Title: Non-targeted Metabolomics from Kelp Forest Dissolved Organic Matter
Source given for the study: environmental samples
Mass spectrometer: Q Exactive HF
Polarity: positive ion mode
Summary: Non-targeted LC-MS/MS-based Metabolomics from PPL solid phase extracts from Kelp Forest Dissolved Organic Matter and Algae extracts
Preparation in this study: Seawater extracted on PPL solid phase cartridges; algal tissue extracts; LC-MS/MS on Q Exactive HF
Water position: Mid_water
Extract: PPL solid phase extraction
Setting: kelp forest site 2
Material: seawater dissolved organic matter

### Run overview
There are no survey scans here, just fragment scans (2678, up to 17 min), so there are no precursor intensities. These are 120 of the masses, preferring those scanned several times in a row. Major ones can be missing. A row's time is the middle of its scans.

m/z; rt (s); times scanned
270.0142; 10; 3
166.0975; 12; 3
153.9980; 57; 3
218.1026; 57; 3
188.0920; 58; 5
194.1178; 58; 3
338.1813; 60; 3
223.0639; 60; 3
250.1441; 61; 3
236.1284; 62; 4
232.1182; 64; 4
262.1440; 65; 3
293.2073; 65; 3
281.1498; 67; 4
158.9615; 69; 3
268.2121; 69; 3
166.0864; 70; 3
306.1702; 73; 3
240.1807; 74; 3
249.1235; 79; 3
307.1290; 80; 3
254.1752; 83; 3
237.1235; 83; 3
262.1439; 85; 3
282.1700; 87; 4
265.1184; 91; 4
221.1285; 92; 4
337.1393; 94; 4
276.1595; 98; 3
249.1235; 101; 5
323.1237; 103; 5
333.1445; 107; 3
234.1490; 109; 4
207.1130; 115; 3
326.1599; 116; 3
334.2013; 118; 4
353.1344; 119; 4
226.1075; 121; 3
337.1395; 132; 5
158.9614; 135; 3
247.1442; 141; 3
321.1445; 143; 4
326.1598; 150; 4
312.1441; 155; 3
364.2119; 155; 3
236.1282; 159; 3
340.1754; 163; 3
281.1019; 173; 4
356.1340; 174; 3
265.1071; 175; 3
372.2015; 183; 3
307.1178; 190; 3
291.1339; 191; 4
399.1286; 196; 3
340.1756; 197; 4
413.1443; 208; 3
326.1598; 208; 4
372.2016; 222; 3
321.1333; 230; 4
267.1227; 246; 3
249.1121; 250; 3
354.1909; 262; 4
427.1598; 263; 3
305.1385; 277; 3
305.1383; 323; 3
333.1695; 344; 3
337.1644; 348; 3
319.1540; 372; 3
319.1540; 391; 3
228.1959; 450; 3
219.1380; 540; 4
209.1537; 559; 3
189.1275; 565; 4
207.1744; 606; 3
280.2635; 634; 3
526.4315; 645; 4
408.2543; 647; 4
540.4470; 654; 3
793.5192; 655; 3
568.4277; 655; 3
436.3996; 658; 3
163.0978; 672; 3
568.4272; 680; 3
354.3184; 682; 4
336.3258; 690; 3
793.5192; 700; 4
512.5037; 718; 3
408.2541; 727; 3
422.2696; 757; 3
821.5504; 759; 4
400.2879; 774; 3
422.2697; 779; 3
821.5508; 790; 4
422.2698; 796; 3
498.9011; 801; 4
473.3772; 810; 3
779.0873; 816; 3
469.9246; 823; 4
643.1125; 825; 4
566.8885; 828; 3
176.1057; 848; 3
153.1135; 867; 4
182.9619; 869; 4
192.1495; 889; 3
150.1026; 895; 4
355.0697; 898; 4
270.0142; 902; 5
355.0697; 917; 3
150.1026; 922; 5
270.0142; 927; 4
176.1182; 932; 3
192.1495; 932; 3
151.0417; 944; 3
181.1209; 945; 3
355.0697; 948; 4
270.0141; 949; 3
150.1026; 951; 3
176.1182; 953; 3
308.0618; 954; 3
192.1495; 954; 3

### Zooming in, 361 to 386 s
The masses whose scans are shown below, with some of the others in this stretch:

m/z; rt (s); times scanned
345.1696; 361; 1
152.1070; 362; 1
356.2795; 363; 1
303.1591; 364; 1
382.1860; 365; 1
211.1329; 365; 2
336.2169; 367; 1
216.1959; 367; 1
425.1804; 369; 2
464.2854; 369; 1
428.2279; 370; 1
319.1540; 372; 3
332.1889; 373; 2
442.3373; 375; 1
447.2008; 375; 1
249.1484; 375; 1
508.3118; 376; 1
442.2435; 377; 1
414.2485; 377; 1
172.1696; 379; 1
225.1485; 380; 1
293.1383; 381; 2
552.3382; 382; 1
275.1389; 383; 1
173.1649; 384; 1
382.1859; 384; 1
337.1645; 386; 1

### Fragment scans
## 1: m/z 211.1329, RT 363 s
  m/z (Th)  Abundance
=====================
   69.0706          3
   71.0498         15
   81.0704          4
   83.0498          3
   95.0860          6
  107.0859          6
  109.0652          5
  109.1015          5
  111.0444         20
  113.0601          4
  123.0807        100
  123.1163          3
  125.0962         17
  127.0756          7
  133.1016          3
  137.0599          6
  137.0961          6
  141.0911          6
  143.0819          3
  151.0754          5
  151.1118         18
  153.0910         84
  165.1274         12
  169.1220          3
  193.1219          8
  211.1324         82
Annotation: Ion formula C12H19O3+; adduct and structure open.
Peak formulas, by exact mass:
- m/z 211.1324 C12H19O3+ precursor
- m/z 193.1219 C12H17O2+ (loss of H2O)
- m/z 165.1274 C11H17O+ (loss of CH2O2)
- m/z 153.0910 C9H13O2+ (loss of C3H6O)
- m/z 151.1118 C10H15O+ (loss of C2H4O2)
- m/z 151.0754 C9H11O2+ (loss of C3H8O)
- m/z 141.0911 C8H13O2+ (loss of C4H6O)
- m/z 137.0961 C9H13O+ (loss of C3H6O2)
- m/z 137.0599 C8H9O2+ (loss of C4H10O)
- m/z 127.0756 C7H11O2+ (loss of C5H8O)
- m/z 125.0962 C8H13O+ (loss of C4H6O2)
- m/z 123.0807 C8H11O+ (loss of C4H8O2)
- m/z 113.0601 C6H9O2+ (loss of C6H10O)
- m/z 111.0444 C6H7O2+ (loss of C6H12O)
- m/z 109.1015 C8H13+ (loss of C4H6O3)
- m/z 109.0652 C7H9O+ (loss of C5H10O2)
- m/z 107.0859 C8H11+ (loss of C4H8O3)
- m/z 95.0860 C7H11+ (loss of C5H8O3)
- m/z 71.0498 C4H7O+ (loss of C8H12O2)

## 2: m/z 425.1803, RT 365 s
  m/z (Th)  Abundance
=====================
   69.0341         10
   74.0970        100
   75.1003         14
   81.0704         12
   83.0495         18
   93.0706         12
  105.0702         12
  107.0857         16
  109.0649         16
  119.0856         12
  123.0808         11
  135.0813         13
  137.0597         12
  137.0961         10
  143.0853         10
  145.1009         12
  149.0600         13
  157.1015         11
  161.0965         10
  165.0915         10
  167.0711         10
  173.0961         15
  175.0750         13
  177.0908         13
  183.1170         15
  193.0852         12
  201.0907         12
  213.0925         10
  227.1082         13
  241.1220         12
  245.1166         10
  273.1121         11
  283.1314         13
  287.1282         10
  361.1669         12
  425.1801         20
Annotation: C21H29O9+; most likely C21H28O9 as [M+H]+. No structure assigned. This scan alone may not settle the call.
Peak formulas, by exact mass:
- m/z 425.1801 C21H29O9+ precursor
- m/z 287.1282 C17H19O4+ (loss of C4H10O5)
- m/z 273.1121 C16H17O4+ (loss of C5H12O5)
- m/z 241.1220 C16H17O2+ (loss of C5H12O7)
- m/z 213.0925 C14H13O2+
- m/z 201.0907 C13H13O2+
- m/z 183.1170 C14H15+
- m/z 177.0908 C11H13O2+
- m/z 175.0750 C11H11O2+
- m/z 173.0961 C12H13O+
- m/z 167.0711 C9H11O3+
- m/z 165.0915 C10H13O2+
- m/z 161.0965 C11H13O+
- m/z 157.1015 C12H13+
- m/z 149.0600 C9H9O2+
- m/z 145.1009 C11H13+
- m/z 143.0853 C11H11+
- m/z 137.0961 C9H13O+
- m/z 137.0597 C8H9O2+
- m/z 135.0813 C9H11O+
- m/z 123.0808 C8H11O+
- m/z 119.0856 C9H11+
- m/z 109.0649 C7H9O+
- m/z 107.0857 C8H11+
- m/z 105.0702 C8H9+
- m/z 93.0706 C7H9+
- m/z 83.0495 C5H7O+
- m/z 81.0704 C6H9+
- m/z 69.0341 C4H5O+

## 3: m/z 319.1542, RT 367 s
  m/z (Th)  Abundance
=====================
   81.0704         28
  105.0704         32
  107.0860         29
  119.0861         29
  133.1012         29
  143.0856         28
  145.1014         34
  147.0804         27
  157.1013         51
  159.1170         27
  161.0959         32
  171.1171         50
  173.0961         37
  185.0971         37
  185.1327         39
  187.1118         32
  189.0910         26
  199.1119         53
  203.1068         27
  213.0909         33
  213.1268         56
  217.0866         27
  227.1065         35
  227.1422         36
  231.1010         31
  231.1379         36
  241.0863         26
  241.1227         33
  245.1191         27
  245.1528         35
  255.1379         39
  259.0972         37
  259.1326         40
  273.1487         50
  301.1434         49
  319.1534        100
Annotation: Ion formula C18H23O5+; adduct and structure open.
Peak formulas, by exact mass:
- m/z 319.1534 C18H23O5+ precursor
- m/z 301.1434 C18H21O4+ (loss of H2O)
- m/z 273.1487 C17H21O3+ (loss of CH2O2)
- m/z 259.1326 C16H19O3+ (loss of C2H4O2)
- m/z 259.0972 C15H15O4+ (loss of C3H8O)
- m/z 255.1379 C17H19O2+ (loss of CH2O2 + H2O)
- m/z 241.1227 C16H17O2+ (loss of C2H6O3)
- m/z 241.0863 C15H13O3+
- m/z 231.1379 C15H19O2+ (loss of C3H4O3)
- m/z 227.1065 C15H15O2+ (loss of C3H8O3)
- m/z 217.0866 C13H13O3+ (loss of C5H10O2)
- m/z 213.0909 C14H13O2+ (loss of C4H10O3)
- m/z 203.1068 C13H15O2+ (loss of C5H8O3)
- m/z 199.1119 C14H15O+ (loss of C4H8O4)
- m/z 189.0910 C12H13O2+ (loss of C6H10O3)
- m/z 187.1118 C13H15O+ (loss of C5H8O4)
- m/z 185.1327 C14H17+ (loss of C4H6O5)
- m/z 185.0971 C13H13O+ (loss of C5H10O4)
- m/z 173.0961 C12H13O+ (loss of C6H10O4)
- m/z 171.1171 C13H15+ (loss of C5H8O5)
- m/z 161.0959 C11H13O+ (loss of C7H10O4)
- m/z 159.1170 C12H15+ (loss of C6H8O5)
- m/z 157.1013 C12H13+ (loss of C6H10O5)
- m/z 147.0804 C10H11O+ (loss of C8H12O4)
- m/z 145.1014 C11H13+ (loss of C7H10O5)
- m/z 143.0856 C11H11+ (loss of C7H12O5)
- m/z 133.1012 C10H13+ (loss of C8H10O5)
- m/z 119.0861 C9H11+
- m/z 107.0860 C8H11+
- m/z 105.0704 C8H9+
- m/z 81.0704 C6H9+

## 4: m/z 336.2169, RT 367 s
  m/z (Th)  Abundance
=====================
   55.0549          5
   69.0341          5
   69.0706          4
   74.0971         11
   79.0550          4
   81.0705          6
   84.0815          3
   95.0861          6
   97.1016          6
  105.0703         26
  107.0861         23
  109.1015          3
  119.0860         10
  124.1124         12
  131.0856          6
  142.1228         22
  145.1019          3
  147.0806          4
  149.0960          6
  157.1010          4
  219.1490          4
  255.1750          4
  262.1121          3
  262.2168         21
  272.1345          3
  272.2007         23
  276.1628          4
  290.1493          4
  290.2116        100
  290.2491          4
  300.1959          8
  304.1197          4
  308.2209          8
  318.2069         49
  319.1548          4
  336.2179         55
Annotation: Ion formula C19H30NO4+; adduct and structure open.
Peak formulas, by exact mass:
- m/z 336.2179 C19H30NO4+ precursor
- m/z 318.2069 C19H28NO3+ (loss of H2O)
- m/z 300.1959 C19H26NO2+ (loss of 2 H2O)
- m/z 290.2116 C18H28NO2+ (loss of CH2O2)
- m/z 272.2007 C18H26NO+ (loss of CH2O2 + H2O)
- m/z 262.2168 C17H28NO+ (loss of C2H2O3)
- m/z 149.0960 C10H13O+ (loss of C9H17NO3)
- m/z 147.0806 C10H11O+ (loss of C9H19NO3)
- m/z 142.1228 C8H16NO+ (loss of C11H14O3)
- m/z 131.0856 C10H11+
- m/z 124.1124 C8H14N+
- m/z 119.0860 C9H11+
- m/z 107.0861 C8H11+
- m/z 105.0703 C8H9+
- m/z 97.1016 C7H13+
- m/z 95.0861 C7H11+
- m/z 81.0705 C6H9+
- m/z 74.0971 C4H12N+
- m/z 69.0341 C4H5O+
- m/z 55.0549 C4H7+

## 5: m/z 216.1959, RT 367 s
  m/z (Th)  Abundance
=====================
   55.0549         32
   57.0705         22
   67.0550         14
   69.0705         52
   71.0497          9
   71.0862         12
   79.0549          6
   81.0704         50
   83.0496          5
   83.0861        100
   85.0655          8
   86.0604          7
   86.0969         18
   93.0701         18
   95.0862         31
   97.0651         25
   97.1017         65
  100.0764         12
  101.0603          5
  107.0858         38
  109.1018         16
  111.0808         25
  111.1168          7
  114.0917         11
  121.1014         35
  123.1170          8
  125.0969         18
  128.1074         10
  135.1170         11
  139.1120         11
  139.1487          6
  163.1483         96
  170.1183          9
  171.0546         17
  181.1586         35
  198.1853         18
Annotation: Ion formula C12H26NO2+; adduct and structure open.
Peak formulas, by exact mass:
- m/z 198.1853 C12H24NO+ (loss of H2O)
- m/z 181.1586 C12H21O+ (loss of H2O + NH3)
- m/z 163.1483 C12H19+ (loss of 2 H2O + NH3)
- m/z 139.1487 C10H19+ (loss of C2H7NO2)
- m/z 139.1120 C9H15O+
- m/z 135.1170 C10H15+
- m/z 128.1074 C7H14NO+ (loss of C5H12O)
- m/z 123.1170 C9H15+
- m/z 121.1014 C9H13+
- m/z 114.0917 C6H12NO+ (loss of C6H14O)
- m/z 111.1168 C8H15+ (loss of C4H11NO2)
- m/z 111.0808 C7H11O+
- m/z 109.1018 C8H13+
- m/z 107.0858 C8H11+
- m/z 101.0603 C5H9O2+ (loss of C7H17N)
- m/z 100.0764 C5H10NO+ (loss of C7H16O)
- m/z 97.1017 C7H13+ (loss of C5H13NO2)
- m/z 97.0651 C6H9O+
- m/z 95.0862 C7H11+
- m/z 93.0701 C7H9+
- m/z 86.0969 C5H12N+ (loss of C7H14O2)
- m/z 86.0604 C4H8NO+ (loss of C8H18O)
- m/z 85.0655 C5H9O+ (loss of C7H17NO)
- m/z 83.0861 C6H11+ (loss of C6H15NO2)
- m/z 83.0496 C5H7O+
- m/z 81.0704 C6H9+
- m/z 79.0549 C6H7+
- m/z 71.0862 C5H11+ (loss of C7H15NO2)
- m/z 71.0497 C4H7O+ (loss of C8H19NO)
- m/z 69.0705 C5H9+ (loss of C7H17NO2)
- m/z 67.0550 C5H7+
- m/z 57.0705 C4H9+ (loss of C8H17NO2)
- m/z 55.0549 C4H7+ (loss of C8H19NO2)

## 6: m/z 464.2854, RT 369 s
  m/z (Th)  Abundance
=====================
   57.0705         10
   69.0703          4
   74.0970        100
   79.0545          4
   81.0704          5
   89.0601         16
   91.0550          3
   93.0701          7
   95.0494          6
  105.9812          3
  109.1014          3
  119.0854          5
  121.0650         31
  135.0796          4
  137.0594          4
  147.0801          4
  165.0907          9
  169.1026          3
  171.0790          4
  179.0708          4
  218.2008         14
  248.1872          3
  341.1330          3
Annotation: Ion formula C22H42NO9+; adduct and structure open.
Peak formulas, by exact mass:
- m/z 179.0708 C10H11O3+
- m/z 165.0907 C10H13O2+
- m/z 137.0594 C8H9O2+
- m/z 121.0650 C8H9O+
- m/z 119.0854 C9H11+
- m/z 95.0494 C6H7O+
- m/z 93.0701 C7H9+
- m/z 89.0601 C4H9O2+
- m/z 81.0704 C6H9+
- m/z 57.0705 C4H9+

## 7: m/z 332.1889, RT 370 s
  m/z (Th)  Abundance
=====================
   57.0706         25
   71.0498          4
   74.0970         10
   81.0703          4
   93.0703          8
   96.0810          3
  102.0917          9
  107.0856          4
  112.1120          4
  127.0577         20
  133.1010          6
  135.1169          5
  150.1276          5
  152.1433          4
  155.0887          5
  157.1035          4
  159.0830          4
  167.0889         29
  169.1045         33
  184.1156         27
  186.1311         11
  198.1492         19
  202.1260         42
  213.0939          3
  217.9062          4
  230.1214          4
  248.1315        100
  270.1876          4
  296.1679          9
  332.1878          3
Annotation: C16H30NO4S+; most likely C16H29NO4S as [M+H]+. No structure assigned.
Peak formulas, by exact mass:
- m/z 332.1878 C16H30NO4S+ precursor
- m/z 296.1679 C16H26NO2S+ (loss of 2 H2O)
- m/z 248.1315 C11H22NO3S+ (loss of C5H8O)
- m/z 202.1260 C10H20NOS+ (loss of C6H10O3)
- m/z 198.1492 C11H20NO2+ (loss of C5H10O2S)
- m/z 186.1311 C10H20NS+ (loss of C6H10O4)
- m/z 184.1156 C10H18NS+ (loss of C6H12O4)
- m/z 169.1045 C10H17S+ (loss of C6H13NO4)
- m/z 167.0889 C10H15S+ (loss of C6H15NO4)
- m/z 155.0887 C9H15S+ (loss of C7H15NO4)
- m/z 152.1433 C10H18N+ (loss of C6H12O4S)
- m/z 150.1276 C10H16N+ (loss of C6H14O4S)
- m/z 135.1169 C10H15+ (loss of C6H15NO4S)
- m/z 133.1010 C10H13+
- m/z 127.0577 C7H11S+
- m/z 112.1120 C7H14N+
- m/z 107.0856 C8H11+
- m/z 102.0917 C5H12NO+
- m/z 93.0703 C7H9+
- m/z 74.0970 C4H12N+
- m/z 71.0498 C4H7O+
- m/z 57.0706 C4H9+

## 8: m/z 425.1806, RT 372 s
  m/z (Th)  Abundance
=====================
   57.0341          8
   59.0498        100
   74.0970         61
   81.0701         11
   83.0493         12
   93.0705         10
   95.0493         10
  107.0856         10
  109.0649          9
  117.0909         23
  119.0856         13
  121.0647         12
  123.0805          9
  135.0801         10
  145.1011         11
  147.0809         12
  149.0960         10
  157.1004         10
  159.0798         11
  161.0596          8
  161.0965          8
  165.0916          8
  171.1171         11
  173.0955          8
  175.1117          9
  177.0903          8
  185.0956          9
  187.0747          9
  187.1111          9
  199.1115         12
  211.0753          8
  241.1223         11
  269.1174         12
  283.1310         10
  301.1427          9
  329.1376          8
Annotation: C21H29O9+; most likely C21H28O9 as [M+H]+. No structure assigned.
Peak formulas, by exact mass:
- m/z 241.1223 C16H17O2+ (loss of C5H12O7)
- m/z 211.0753 C14H11O2+
- m/z 199.1115 C14H15O+
- m/z 185.0956 C13H13O+
- m/z 175.1117 C12H15O+
- m/z 171.1171 C13H15+
- m/z 165.0916 C10H13O2+
- m/z 161.0965 C11H13O+
- m/z 161.0596 C10H9O2+
- m/z 149.0960 C10H13O+
- m/z 147.0809 C10H11O+
- m/z 145.1011 C11H13+
- m/z 135.0801 C9H11O+
- m/z 123.0805 C8H11O+
- m/z 121.0647 C8H9O+
- m/z 119.0856 C9H11+
- m/z 117.0909 C6H13O2+
- m/z 109.0649 C7H9O+
- m/z 107.0856 C8H11+
- m/z 95.0493 C6H7O+
- m/z 93.0705 C7H9+
- m/z 83.0493 C5H7O+
- m/z 81.0701 C6H9+
- m/z 59.0498 C3H7O+
- m/z 57.0341 C3H5O+

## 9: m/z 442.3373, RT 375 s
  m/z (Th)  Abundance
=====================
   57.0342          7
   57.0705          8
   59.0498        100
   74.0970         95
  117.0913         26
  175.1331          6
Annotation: Ion formula C21H48NO8+; adduct and structure open. Class: Organooxygen compounds.
Peak formulas, by exact mass:
- m/z 175.1331 C9H19O3+
- m/z 117.0913 C6H13O2+
- m/z 59.0498 C3H7O+
- m/z 57.0705 C4H9+
- m/z 57.0342 C3H5O+

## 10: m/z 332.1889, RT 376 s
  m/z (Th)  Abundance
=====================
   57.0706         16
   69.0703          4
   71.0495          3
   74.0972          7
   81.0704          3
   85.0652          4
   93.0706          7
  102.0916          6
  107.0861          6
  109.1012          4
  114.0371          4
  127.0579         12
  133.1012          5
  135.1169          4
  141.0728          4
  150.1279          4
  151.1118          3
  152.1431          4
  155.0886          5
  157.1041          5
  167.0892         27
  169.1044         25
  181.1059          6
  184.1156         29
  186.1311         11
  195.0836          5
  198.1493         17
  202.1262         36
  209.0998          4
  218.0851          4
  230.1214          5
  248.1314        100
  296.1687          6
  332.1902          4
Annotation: C16H30NO4S+; most likely C16H29NO4S as [M+H]+. No structure assigned.
Peak formulas, by exact mass:
- m/z 332.1902 C16H30NO4S+ precursor
- m/z 296.1687 C16H26NO2S+ (loss of 2 H2O)
- m/z 248.1314 C11H22NO3S+ (loss of C5H8O)
- m/z 230.1214 C11H20NO2S+ (loss of C5H10O2)
- m/z 218.0851 C9H16NO3S+ (loss of C7H14O)
- m/z 202.1262 C10H20NOS+ (loss of C6H10O3)
- m/z 198.1493 C11H20NO2+ (loss of C5H10O2S)
- m/z 186.1311 C10H20NS+ (loss of C6H10O4)
- m/z 184.1156 C10H18NS+ (loss of C6H12O4)
- m/z 181.1059 C11H17S+ (loss of C5H13NO4)
- m/z 169.1044 C10H17S+ (loss of C6H13NO4)
- m/z 167.0892 C10H15S+ (loss of C6H15NO4)
- m/z 157.1041 C9H17S+ (loss of C7H13NO4)
- m/z 155.0886 C9H15S+ (loss of C7H15NO4)
- m/z 133.1012 C10H13+
- m/z 127.0579 C7H11S+
- m/z 109.1012 C8H13+
- m/z 107.0861 C8H11+
- m/z 102.0916 C5H12NO+
- m/z 93.0706 C7H9+
- m/z 85.0652 C5H9O+
- m/z 74.0972 C4H12N+
- m/z 57.0706 C4H9+

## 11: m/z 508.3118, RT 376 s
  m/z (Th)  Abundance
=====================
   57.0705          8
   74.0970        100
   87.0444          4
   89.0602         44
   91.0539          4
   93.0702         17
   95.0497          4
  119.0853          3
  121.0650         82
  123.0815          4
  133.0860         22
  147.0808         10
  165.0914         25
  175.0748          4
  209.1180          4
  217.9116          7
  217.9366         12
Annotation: Ion formula C24H46NO10+; adduct and structure open.
Peak formulas, by exact mass:
- m/z 209.1180 C12H17O3+
- m/z 165.0914 C10H13O2+
- m/z 147.0808 C10H11O+
- m/z 133.0860 C6H13O3+
- m/z 121.0650 C8H9O+
- m/z 93.0702 C7H9+
- m/z 89.0602 C4H9O2+
- m/z 57.0705 C4H9+

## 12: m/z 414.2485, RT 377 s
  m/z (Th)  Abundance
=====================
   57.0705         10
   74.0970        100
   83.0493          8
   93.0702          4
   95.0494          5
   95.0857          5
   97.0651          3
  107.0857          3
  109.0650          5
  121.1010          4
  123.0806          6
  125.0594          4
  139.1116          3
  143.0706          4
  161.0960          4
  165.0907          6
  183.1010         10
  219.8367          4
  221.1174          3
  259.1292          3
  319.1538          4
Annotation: Ion formula C21H36NO7+; adduct and structure open.
Peak formulas, by exact mass:
- m/z 319.1538 C18H23O5+
- m/z 165.0907 C10H13O2+
- m/z 161.0960 C11H13O+
- m/z 143.0706 C7H11O3+
- m/z 125.0594 C7H9O2+
- m/z 123.0806 C8H11O+
- m/z 109.0650 C7H9O+
- m/z 95.0857 C7H11+
- m/z 95.0494 C6H7O+
- m/z 83.0493 C5H7O+
- m/z 74.0970 C4H12N+
- m/z 57.0705 C4H9+

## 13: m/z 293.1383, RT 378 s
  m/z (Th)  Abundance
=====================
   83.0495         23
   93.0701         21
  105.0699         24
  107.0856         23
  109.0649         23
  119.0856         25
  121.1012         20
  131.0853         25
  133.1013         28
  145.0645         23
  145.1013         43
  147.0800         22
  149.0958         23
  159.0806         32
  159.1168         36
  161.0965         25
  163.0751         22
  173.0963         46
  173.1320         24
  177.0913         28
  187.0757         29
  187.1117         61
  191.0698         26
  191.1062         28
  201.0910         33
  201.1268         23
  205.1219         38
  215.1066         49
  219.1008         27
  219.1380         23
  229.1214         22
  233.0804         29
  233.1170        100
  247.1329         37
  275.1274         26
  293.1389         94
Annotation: Ion formula C16H21O5+; adduct and structure open.
Peak formulas, by exact mass:
- m/z 293.1389 C16H21O5+ precursor
- m/z 247.1329 C15H19O3+ (loss of CH2O2)
- m/z 233.1170 C14H17O3+ (loss of C2H4O2)
- m/z 233.0804 C13H13O4+ (loss of C3H8O)
- m/z 219.1380 C14H19O2+ (loss of C2H2O3)
- m/z 215.1066 C14H15O2+ (loss of C2H6O3)
- m/z 205.1219 C13H17O2+ (loss of C3H4O3)
- m/z 201.0910 C13H13O2+ (loss of C3H8O3)
- m/z 191.1062 C12H15O2+ (loss of C4H6O3)
- m/z 191.0698 C11H11O3+ (loss of C5H10O2)
- m/z 187.1117 C13H15O+ (loss of C3H6O4)
- m/z 187.0757 C12H11O2+ (loss of C4H10O3)
- m/z 177.0913 C11H13O2+ (loss of C5H8O3)
- m/z 173.1320 C13H17+ (loss of C3H4O5)
- m/z 173.0963 C12H13O+ (loss of C4H8O4)
- m/z 163.0751 C10H11O2+ (loss of C6H10O3)
- m/z 161.0965 C11H13O+ (loss of C5H8O4)
- m/z 159.1168 C12H15+ (loss of C4H6O5)
- m/z 159.0806 C11H11O+ (loss of C5H10O4)
- m/z 149.0958 C10H13O+ (loss of C6H8O4)
- m/z 147.0800 C10H11O+ (loss of C6H10O4)
- m/z 145.1013 C11H13+ (loss of C5H8O5)
- m/z 145.0645 C10H9O+ (loss of C6H12O4)
- m/z 133.1013 C10H13+ (loss of C6H8O5)
- m/z 131.0853 C10H11+ (loss of C6H10O5)
- m/z 121.1012 C9H13+ (loss of C7H8O5)
- m/z 119.0856 C9H11+ (loss of C7H10O5)
- m/z 109.0649 C7H9O+ (loss of C9H12O4)
- m/z 107.0856 C8H11+ (loss of C8H10O5)
- m/z 105.0699 C8H9+ (loss of C8H12O5)
- m/z 93.0701 C7H9+
- m/z 83.0495 C5H7O+

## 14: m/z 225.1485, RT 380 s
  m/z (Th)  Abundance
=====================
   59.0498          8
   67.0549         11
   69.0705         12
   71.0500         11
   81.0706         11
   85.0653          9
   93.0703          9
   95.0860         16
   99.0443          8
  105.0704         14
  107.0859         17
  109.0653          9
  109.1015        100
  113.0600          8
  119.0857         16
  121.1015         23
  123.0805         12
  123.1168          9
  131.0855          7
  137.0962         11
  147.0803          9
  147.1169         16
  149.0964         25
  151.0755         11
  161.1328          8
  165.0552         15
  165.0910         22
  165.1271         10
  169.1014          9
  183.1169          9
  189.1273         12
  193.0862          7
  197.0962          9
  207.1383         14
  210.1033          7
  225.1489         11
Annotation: Ion formula C13H21O3+; adduct and structure open.
Peak formulas, by exact mass:
- m/z 225.1489 C13H21O3+ precursor
- m/z 207.1383 C13H19O2+ (loss of H2O)
- m/z 189.1273 C13H17O+ (loss of 2 H2O)
- m/z 165.1271 C11H17O+ (loss of C2H4O2)
- m/z 165.0910 C10H13O2+ (loss of C3H8O)
- m/z 161.1328 C12H17+ (loss of CH2O2 + H2O)
- m/z 151.0755 C9H11O2+ (loss of C4H10O)
- m/z 149.0964 C10H13O+ (loss of C3H8O2)
- m/z 147.1169 C11H15+ (loss of C2H6O3)
- m/z 147.0803 C10H11O+
- m/z 137.0962 C9H13O+ (loss of C4H8O2)
- m/z 131.0855 C10H11+
- m/z 123.1168 C9H15+ (loss of C4H6O3)
- m/z 123.0805 C8H11O+ (loss of C5H10O2)
- m/z 121.1015 C9H13+ (loss of C4H8O3)
- m/z 119.0857 C9H11+ (loss of C4H10O3)
- m/z 113.0600 C6H9O2+ (loss of C7H12O)
- m/z 109.1015 C8H13+ (loss of C5H8O3)
- m/z 109.0653 C7H9O+ (loss of C6H12O2)
- m/z 107.0859 C8H11+ (loss of C5H10O3)
- m/z 105.0704 C8H9+ (loss of C5H12O3)
- m/z 99.0443 C5H7O2+ (loss of C8H14O)
- m/z 95.0860 C7H11+ (loss of C6H10O3)
- m/z 93.0703 C7H9+ (loss of C6H12O3)
- m/z 85.0653 C5H9O+ (loss of C8H12O2)
- m/z 81.0706 C6H9+ (loss of C7H12O3)
- m/z 71.0500 C4H7O+ (loss of C9H14O2)
- m/z 69.0705 C5H9+ (loss of C8H12O3)
- m/z 67.0549 C5H7+ (loss of C8H14O3)
- m/z 59.0498 C3H7O+ (loss of C10H14O2)

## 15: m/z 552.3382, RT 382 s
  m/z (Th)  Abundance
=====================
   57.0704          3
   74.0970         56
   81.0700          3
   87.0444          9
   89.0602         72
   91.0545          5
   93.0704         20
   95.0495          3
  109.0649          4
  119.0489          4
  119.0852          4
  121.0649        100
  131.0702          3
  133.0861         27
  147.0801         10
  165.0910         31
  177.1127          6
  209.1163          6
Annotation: Ion formula C26H50NO11+; adduct and structure open.
Peak formulas, by exact mass:
- m/z 177.1127 C8H17O4+
- m/z 165.0910 C10H13O2+
- m/z 147.0801 C10H11O+
- m/z 133.0861 C6H13O3+
- m/z 121.0649 C8H9O+
- m/z 119.0852 C9H11+
- m/z 109.0649 C7H9O+
- m/z 93.0704 C7H9+
- m/z 91.0545 C7H7+
- m/z 89.0602 C4H9O2+
- m/z 87.0444 C4H7O2+

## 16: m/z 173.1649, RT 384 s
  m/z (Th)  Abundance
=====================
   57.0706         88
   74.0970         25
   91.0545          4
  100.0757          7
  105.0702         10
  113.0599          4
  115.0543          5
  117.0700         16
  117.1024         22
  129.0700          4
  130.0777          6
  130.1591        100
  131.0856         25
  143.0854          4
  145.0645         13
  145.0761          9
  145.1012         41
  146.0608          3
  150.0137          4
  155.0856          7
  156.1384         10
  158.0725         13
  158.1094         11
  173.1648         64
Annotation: C9H21N2O+; most likely C9H20N2O as [M+H]+. No structure assigned.
Peak formulas, by exact mass:
- m/z 173.1648 C9H21N2O+ precursor
- m/z 156.1384 C9H18NO+ (loss of NH3)
- m/z 130.1591 C8H20N+ (loss of HNCO)
- m/z 117.1024 C5H13N2O+ (loss of C4H8)
- m/z 100.0757 C5H10NO+ (loss of C4H11N)
- m/z 91.0545 C7H7+
- m/z 74.0970 C4H12N+ (loss of C5H9NO)
- m/z 57.0706 C4H9+ (loss of C5H12N2O)
Chance of each structure for C9H20N2O [M+H]+:
- 1,1-dibutylurea, CCCCN(CCCC)C(N)=O (20%)
- something else (80%)

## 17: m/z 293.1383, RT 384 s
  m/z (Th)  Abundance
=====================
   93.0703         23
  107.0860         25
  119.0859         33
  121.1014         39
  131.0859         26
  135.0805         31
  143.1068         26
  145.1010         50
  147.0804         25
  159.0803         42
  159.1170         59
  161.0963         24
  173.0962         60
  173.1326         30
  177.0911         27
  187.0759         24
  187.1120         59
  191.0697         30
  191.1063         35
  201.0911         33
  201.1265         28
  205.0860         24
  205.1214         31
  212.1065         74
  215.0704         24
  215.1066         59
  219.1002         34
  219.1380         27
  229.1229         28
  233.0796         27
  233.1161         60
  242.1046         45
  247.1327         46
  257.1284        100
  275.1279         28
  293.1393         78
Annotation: Reads as metal adduct ion.

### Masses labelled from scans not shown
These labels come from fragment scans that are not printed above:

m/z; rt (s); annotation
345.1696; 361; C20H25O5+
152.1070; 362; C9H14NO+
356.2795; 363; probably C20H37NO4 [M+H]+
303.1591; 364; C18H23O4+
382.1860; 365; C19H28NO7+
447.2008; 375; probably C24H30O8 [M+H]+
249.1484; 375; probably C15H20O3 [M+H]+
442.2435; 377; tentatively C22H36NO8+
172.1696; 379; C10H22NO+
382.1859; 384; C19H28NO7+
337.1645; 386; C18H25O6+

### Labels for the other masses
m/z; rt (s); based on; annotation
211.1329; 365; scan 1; C12H19O3+
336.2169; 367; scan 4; C19H30NO4+
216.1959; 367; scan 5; C12H26NO2+
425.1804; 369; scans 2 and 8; probably C21H28O9 [M+H]+
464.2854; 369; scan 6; C22H42NO9+, in a PEG-type series, so probably a contaminant
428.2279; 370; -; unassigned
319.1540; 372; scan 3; C18H23O5+
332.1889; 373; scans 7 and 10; probably C16H29NO4S [M+H]+
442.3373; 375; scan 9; C21H48NO8+
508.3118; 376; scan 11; C24H46NO10+, in a PEG-type series, so probably a contaminant
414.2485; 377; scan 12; C21H36NO7+
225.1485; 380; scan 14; C13H21O3+
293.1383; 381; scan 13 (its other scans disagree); C16H21O5+
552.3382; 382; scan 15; C26H50NO11+, in a PEG-type series, so probably a contaminant
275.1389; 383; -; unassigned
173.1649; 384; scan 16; probably C9H20N2O [M+H]+